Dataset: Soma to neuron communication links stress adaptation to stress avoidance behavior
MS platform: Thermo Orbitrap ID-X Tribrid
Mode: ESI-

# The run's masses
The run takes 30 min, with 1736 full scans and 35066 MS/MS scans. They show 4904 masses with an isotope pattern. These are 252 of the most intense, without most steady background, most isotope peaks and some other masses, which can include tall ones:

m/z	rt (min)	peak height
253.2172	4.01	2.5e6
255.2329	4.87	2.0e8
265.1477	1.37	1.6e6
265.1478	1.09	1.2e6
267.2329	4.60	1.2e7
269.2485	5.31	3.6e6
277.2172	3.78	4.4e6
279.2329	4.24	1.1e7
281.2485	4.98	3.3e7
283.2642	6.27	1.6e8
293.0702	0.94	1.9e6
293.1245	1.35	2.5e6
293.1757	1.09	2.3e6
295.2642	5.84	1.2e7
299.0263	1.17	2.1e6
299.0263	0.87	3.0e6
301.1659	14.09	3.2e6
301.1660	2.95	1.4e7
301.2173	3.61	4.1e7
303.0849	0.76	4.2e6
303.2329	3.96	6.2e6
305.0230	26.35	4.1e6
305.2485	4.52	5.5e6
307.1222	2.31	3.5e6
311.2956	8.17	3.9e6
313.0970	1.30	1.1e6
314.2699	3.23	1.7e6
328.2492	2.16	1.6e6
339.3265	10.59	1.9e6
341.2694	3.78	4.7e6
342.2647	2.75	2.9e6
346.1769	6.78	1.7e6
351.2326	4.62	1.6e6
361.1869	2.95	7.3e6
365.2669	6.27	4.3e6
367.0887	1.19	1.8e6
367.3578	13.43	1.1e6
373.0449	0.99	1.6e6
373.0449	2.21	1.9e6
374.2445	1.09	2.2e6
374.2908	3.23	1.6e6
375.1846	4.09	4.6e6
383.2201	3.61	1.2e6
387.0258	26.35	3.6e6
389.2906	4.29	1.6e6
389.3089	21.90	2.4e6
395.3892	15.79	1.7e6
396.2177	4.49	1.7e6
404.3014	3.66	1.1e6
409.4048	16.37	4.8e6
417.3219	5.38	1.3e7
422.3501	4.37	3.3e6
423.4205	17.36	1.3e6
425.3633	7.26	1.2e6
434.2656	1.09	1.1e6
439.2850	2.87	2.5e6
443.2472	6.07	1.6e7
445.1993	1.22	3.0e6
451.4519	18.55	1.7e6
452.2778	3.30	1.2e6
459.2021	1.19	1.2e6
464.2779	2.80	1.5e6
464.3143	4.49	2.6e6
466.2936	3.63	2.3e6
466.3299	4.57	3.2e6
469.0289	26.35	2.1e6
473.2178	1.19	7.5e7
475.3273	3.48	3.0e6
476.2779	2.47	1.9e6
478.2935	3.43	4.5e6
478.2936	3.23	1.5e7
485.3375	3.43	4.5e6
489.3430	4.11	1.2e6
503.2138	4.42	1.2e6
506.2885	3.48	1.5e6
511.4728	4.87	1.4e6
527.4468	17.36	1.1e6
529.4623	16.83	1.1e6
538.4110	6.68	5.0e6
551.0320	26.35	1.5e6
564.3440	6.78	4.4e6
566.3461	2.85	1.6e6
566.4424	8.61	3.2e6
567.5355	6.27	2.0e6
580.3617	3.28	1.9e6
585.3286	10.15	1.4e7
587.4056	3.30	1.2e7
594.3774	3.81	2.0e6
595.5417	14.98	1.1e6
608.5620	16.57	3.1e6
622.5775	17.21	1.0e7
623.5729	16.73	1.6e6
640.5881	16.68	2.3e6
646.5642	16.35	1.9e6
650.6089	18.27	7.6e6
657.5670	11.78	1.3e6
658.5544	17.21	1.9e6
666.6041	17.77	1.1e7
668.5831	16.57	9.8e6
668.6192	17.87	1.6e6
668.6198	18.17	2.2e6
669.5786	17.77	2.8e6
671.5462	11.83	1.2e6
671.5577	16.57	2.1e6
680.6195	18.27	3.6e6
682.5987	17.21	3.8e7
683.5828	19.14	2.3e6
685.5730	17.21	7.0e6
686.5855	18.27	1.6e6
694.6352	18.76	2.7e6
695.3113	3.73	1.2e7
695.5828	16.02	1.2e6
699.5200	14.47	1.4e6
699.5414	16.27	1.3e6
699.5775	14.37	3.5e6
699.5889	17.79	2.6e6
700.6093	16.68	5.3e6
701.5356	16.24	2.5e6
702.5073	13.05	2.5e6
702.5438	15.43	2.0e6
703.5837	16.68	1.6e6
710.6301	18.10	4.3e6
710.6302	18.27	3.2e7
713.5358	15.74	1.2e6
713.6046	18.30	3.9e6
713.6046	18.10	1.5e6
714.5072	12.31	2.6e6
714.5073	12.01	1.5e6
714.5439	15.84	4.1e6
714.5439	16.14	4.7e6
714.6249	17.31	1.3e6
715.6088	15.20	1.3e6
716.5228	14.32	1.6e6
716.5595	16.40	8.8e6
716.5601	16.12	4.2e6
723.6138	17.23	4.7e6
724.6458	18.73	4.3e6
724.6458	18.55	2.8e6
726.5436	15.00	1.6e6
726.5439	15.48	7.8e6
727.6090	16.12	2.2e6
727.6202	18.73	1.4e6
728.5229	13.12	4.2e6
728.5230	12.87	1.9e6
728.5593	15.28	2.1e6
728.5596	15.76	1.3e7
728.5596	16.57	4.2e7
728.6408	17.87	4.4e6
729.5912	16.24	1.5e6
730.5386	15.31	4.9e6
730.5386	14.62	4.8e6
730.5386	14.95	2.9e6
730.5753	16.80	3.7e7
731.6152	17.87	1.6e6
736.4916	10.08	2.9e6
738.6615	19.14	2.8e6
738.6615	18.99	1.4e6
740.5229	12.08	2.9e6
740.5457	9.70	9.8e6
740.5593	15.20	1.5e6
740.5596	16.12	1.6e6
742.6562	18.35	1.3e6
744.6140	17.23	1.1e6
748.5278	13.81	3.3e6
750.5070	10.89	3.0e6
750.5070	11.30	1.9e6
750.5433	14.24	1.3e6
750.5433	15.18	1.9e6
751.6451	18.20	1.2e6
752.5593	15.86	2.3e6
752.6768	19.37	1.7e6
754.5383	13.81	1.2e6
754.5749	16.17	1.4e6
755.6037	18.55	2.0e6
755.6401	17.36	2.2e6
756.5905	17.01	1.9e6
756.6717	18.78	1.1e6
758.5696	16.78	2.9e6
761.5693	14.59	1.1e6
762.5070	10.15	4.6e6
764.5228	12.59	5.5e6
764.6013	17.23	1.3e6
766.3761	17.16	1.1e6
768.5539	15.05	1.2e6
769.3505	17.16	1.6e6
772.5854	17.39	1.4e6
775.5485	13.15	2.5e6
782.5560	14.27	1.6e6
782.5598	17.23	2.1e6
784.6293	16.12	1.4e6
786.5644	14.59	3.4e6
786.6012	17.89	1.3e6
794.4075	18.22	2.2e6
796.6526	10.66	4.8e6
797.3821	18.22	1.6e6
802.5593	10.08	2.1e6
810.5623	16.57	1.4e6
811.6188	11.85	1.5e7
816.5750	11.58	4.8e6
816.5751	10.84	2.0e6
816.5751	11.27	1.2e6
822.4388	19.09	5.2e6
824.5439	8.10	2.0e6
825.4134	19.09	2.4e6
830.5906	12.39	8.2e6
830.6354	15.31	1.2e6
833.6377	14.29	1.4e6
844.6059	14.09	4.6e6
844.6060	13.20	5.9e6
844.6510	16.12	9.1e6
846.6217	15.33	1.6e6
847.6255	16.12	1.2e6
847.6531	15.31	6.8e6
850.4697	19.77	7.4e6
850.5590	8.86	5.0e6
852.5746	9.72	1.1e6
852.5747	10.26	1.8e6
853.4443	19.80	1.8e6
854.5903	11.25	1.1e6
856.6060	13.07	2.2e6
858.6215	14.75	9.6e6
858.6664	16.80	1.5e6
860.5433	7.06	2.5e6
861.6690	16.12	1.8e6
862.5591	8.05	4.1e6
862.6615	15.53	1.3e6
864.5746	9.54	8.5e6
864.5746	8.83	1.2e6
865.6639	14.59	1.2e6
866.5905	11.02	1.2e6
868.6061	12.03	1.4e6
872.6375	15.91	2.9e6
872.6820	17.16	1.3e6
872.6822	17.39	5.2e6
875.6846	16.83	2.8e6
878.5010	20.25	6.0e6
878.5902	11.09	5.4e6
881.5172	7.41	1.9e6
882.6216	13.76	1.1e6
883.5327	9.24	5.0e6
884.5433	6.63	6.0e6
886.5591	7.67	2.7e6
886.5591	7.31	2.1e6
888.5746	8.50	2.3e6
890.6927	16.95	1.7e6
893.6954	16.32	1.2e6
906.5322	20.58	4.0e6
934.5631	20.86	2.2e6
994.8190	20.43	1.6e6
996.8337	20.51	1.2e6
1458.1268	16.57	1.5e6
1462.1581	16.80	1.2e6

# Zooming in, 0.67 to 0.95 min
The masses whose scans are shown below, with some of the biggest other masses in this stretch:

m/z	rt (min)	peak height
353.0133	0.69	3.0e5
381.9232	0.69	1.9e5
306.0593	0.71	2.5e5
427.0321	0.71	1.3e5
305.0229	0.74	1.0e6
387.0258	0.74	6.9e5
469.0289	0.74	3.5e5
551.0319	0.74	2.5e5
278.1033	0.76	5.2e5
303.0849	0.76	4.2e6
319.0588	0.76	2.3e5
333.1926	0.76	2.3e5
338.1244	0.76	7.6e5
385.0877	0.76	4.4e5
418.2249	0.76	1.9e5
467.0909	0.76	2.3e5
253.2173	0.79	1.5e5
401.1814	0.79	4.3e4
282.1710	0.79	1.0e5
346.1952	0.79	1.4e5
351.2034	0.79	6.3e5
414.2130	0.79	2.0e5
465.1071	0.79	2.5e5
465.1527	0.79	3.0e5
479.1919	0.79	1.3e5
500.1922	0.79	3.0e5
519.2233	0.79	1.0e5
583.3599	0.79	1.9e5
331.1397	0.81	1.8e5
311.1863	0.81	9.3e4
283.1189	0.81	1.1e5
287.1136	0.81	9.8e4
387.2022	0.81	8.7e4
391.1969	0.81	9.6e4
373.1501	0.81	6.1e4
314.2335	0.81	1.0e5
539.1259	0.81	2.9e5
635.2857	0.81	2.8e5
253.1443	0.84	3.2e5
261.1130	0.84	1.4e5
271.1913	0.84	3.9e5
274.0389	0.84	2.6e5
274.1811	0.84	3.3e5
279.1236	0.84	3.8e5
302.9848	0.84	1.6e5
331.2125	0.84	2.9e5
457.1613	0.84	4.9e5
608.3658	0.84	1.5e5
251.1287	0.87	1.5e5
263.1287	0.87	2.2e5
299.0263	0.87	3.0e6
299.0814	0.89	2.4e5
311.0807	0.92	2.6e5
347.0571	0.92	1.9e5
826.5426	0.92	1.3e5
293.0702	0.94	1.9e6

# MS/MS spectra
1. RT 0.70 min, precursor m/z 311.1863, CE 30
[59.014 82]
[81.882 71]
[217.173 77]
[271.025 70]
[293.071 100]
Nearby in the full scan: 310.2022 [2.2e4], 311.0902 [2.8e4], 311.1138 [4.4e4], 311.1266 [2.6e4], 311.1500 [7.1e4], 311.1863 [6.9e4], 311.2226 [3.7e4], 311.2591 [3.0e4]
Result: Ion formula probably C17H27O5-. This ion alone may not settle the call. The spectrum may be mixed.

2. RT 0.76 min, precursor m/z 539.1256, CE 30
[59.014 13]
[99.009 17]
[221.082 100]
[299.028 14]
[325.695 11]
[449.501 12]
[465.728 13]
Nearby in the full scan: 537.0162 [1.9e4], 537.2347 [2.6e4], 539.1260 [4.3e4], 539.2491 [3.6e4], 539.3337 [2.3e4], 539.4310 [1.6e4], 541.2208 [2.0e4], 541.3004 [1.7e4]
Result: Formula: undetermined. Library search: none. The spectrum may be mixed.

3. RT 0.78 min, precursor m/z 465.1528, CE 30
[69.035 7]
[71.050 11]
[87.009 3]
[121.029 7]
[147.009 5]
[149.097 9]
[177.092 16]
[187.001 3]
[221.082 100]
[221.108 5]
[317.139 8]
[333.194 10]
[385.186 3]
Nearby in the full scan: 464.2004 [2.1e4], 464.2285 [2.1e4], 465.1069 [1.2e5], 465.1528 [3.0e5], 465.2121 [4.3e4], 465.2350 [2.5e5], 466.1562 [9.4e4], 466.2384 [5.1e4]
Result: Formula: undetermined. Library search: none. The spectrum may be mixed.

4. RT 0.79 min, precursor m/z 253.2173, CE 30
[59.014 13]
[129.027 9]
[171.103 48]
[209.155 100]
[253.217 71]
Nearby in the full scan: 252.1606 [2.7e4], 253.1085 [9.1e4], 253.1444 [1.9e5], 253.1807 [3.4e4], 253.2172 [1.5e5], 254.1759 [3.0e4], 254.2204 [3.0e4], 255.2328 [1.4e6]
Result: Probably FA 16:1, C16H30O2, as [M-H]-. Estimated probability 0.75. The spectrum may be mixed.
Peak assignments:
- 59.014: C2H3O2-
- 209.155: C13H21O2-
- 253.217: C16H29O2- (precursor)

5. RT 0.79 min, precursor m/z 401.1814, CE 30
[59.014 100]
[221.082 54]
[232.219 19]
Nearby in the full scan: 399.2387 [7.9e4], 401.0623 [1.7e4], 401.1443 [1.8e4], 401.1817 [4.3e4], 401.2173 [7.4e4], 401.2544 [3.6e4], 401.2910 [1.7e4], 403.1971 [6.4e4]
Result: Ion formula probably C19H29O9-. Estimated probability 0.70. The spectrum may be mixed.
Peak assignments:
- 59.014: C2H3O2-
- 221.082: C12H13O4-

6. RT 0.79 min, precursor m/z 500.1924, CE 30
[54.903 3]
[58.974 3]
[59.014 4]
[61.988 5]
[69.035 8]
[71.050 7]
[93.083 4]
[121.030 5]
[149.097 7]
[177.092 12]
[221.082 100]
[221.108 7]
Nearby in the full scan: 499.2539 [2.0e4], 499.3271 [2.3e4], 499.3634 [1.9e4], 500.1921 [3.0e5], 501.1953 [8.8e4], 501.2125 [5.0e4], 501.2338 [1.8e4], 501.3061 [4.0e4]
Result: Formula: undetermined. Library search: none.

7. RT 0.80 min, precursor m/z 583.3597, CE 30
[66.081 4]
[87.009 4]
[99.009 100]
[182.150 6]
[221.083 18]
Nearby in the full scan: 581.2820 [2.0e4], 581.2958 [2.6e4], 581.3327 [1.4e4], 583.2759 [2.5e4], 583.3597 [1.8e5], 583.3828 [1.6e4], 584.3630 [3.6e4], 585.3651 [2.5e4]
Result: Candidate ion formulas, none certain: C28H56O10P- 0.19. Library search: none.

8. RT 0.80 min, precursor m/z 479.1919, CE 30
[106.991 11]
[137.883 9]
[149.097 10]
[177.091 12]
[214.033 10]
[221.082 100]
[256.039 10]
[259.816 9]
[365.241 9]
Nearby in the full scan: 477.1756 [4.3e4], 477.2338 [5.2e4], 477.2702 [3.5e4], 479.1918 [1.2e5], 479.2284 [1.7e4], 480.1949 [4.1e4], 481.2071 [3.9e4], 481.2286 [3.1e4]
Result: Ion formula probably C24H31O10-. Estimated probability 0.86.
Peak assignments:
- 149.097: C10H13O-
- 177.091: C11H13O2-
- 221.082: C12H13O4-

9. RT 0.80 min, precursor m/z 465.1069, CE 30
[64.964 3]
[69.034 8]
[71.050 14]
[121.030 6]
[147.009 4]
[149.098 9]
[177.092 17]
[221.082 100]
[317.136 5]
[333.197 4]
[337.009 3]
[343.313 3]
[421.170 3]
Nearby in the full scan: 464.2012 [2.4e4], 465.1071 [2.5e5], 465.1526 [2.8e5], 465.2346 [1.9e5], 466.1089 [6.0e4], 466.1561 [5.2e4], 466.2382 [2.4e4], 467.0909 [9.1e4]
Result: Formula: undetermined. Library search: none. The spectrum may be mixed.

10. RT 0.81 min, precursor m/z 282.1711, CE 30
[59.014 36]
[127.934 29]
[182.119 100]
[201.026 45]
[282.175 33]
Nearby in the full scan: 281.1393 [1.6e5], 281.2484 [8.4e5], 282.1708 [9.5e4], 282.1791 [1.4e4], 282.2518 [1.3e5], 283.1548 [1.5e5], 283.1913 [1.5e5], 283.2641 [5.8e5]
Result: Ion formula probably C15H24NO4-. A better scan would help confirm this. Estimated probability 0.88. The spectrum may be mixed.
Peak assignments:
- 59.014: C2H3O2-
- 182.119: C10H16NO2-

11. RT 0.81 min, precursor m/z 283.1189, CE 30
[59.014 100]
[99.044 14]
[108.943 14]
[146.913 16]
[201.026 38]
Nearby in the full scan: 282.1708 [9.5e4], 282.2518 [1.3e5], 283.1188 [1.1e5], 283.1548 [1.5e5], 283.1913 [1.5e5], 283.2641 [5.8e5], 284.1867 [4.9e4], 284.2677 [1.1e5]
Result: Ion formula probably C14H19O6-. A better scan would help confirm this. Estimated probability 0.89. The spectrum may be mixed.
Peak assignments:
- 59.014: C2H3O2-
- 99.044: C5H7O2-

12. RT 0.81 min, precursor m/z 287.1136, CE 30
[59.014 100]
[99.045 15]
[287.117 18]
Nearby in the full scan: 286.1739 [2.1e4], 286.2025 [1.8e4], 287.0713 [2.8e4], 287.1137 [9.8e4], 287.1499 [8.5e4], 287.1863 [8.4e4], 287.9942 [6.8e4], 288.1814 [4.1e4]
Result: Composition C13H19O7-; not identified further. Estimated probability 0.95.
Peak assignments:
- 59.014: C2H3O2-
- 99.045: C5H7O2-
- 287.117: C13H19O7- (precursor)

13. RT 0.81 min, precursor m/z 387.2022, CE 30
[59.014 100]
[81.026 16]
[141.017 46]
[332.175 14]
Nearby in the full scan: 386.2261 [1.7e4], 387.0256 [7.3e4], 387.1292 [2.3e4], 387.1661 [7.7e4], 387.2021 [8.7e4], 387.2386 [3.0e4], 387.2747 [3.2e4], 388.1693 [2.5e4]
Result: Ion formula probably C19H31O8-. Estimated probability 0.73. The spectrum may be mixed.
Peak assignments:
- 59.014: C2H3O2-

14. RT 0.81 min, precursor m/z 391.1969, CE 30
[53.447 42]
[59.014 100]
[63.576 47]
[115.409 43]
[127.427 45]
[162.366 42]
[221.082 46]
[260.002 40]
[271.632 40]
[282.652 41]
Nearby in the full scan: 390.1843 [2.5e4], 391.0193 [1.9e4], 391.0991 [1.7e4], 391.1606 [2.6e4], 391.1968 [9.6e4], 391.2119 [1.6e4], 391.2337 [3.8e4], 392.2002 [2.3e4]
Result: Ion formula probably C18H31O9-. Much of the strong signal is not assigned to this ion. The spectrum may be mixed.

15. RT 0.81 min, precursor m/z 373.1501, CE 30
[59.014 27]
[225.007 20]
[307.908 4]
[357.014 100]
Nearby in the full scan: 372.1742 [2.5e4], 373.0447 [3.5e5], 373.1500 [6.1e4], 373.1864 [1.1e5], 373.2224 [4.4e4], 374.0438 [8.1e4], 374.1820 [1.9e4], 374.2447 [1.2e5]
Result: Ion formula probably C17H25O9-. A better scan would help confirm this. Much of the strong signal is not assigned to this ion. The spectrum may be mixed.

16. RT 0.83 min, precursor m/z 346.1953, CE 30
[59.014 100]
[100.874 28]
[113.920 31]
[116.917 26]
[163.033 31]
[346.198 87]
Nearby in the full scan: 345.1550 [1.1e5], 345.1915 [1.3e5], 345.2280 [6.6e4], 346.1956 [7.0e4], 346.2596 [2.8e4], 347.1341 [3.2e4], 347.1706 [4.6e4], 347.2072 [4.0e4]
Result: Ion formula probably C17H29O7-. What was isolated is the M+1 isotope of that ion.

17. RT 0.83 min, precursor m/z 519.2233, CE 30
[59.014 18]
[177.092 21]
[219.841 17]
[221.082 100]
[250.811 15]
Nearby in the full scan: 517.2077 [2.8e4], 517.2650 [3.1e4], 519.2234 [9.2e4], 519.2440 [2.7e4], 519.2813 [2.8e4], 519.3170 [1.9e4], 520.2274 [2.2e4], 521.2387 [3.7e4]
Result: Ion formula probably C27H35O10-. Estimated probability 0.78.
Peak assignments:
- 59.014: C2H3O2-
- 177.092: C11H13O2-
- 221.082: C12H13O4-

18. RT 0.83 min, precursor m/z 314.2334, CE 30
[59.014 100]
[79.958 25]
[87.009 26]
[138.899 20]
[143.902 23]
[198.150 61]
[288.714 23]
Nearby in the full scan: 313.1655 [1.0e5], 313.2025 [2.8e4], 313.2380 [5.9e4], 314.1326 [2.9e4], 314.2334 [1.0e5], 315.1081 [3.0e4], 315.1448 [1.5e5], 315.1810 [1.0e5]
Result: Ion formula probably C17H32NO4-. A better scan would help confirm this. Estimated probability 0.88.
Peak assignments:
- 59.014: C2H3O2-
- 87.009: C3H3O3-
- 198.150: C11H20NO2-

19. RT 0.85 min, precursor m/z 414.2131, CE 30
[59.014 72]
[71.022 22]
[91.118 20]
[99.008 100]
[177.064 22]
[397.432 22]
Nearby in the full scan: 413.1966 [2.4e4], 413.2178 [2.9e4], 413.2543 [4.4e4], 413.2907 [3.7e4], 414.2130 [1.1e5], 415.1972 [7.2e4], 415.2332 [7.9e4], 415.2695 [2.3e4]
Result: Candidate ion formulas, none certain: C20H32NO8- 0.56. Assuming C20H32NO8-: assigned ions: 99.008 C4H3O3-, 59.014 C2H3O2-. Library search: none.

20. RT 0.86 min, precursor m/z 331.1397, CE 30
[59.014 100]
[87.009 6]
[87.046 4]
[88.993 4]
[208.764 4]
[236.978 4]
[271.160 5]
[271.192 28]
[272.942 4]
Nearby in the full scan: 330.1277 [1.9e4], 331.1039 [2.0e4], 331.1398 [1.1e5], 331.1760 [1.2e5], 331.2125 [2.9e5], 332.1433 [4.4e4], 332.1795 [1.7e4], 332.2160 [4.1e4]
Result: Ion formula probably C15H23O8-. Estimated probability 0.86. The spectrum may be mixed.
Peak assignments:
- 59.014: C2H3O2-
- 87.009: C3H3O3-

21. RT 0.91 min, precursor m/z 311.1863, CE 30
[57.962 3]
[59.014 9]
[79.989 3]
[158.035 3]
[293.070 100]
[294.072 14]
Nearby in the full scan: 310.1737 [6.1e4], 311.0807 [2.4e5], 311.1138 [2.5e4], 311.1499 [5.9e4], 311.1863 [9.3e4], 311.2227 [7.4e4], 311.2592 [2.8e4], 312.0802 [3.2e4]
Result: Ion formula probably C17H27O5-. This ion alone may not settle the call. Much of the strong signal is not assigned to this ion. The spectrum may be mixed.

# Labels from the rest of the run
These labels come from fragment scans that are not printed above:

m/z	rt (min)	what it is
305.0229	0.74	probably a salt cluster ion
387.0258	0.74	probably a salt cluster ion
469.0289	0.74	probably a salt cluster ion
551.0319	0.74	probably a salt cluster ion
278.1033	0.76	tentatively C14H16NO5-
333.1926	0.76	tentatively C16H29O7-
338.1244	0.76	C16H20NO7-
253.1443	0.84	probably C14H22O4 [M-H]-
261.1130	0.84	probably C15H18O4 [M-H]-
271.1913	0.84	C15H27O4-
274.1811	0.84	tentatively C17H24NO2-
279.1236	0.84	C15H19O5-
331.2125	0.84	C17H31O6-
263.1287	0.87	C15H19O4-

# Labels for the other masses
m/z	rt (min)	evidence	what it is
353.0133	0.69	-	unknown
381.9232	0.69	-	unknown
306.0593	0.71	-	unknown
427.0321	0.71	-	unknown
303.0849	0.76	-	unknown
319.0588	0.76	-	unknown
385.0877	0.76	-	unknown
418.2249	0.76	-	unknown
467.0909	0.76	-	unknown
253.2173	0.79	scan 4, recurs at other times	likely FA 16:1, C16H30O2 [M-H]- (the spectrum may be mixed) (perhaps background, or a peak's tail)
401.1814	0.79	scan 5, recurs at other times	tentatively C19H29O9- (the spectrum may be mixed) (perhaps background, or a peak's tail)
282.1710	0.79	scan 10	tentatively C15H24NO4- (the spectrum may be mixed)
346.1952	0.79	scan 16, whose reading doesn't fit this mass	unknown
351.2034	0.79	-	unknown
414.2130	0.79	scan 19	unknown
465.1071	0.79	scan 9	unknown
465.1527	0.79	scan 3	unknown
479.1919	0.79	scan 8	tentatively C24H31O10-
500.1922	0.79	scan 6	unknown
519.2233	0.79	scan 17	tentatively C27H35O10-
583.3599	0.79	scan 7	unknown
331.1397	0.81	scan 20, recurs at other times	tentatively C15H23O8- (the spectrum may be mixed) (perhaps background, or a peak's tail)
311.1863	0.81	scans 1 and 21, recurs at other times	tentatively C17H27O5- (the spectrum may be mixed) (perhaps background, or a peak's tail)
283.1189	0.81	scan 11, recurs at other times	tentatively C14H19O6- (the spectrum may be mixed) (perhaps background, or a peak's tail)
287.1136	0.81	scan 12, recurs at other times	C13H19O7- (perhaps background, or a peak's tail)
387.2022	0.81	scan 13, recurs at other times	tentatively C19H31O8- (the spectrum may be mixed) (perhaps background, or a peak's tail)
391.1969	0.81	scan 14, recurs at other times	tentatively C18H31O9- (the spectrum may be mixed) (perhaps background, or a peak's tail)
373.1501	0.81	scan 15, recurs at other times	tentatively C17H25O9- (the spectrum may be mixed) (perhaps background, or a peak's tail)
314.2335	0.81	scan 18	tentatively C17H32NO4-
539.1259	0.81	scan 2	unknown
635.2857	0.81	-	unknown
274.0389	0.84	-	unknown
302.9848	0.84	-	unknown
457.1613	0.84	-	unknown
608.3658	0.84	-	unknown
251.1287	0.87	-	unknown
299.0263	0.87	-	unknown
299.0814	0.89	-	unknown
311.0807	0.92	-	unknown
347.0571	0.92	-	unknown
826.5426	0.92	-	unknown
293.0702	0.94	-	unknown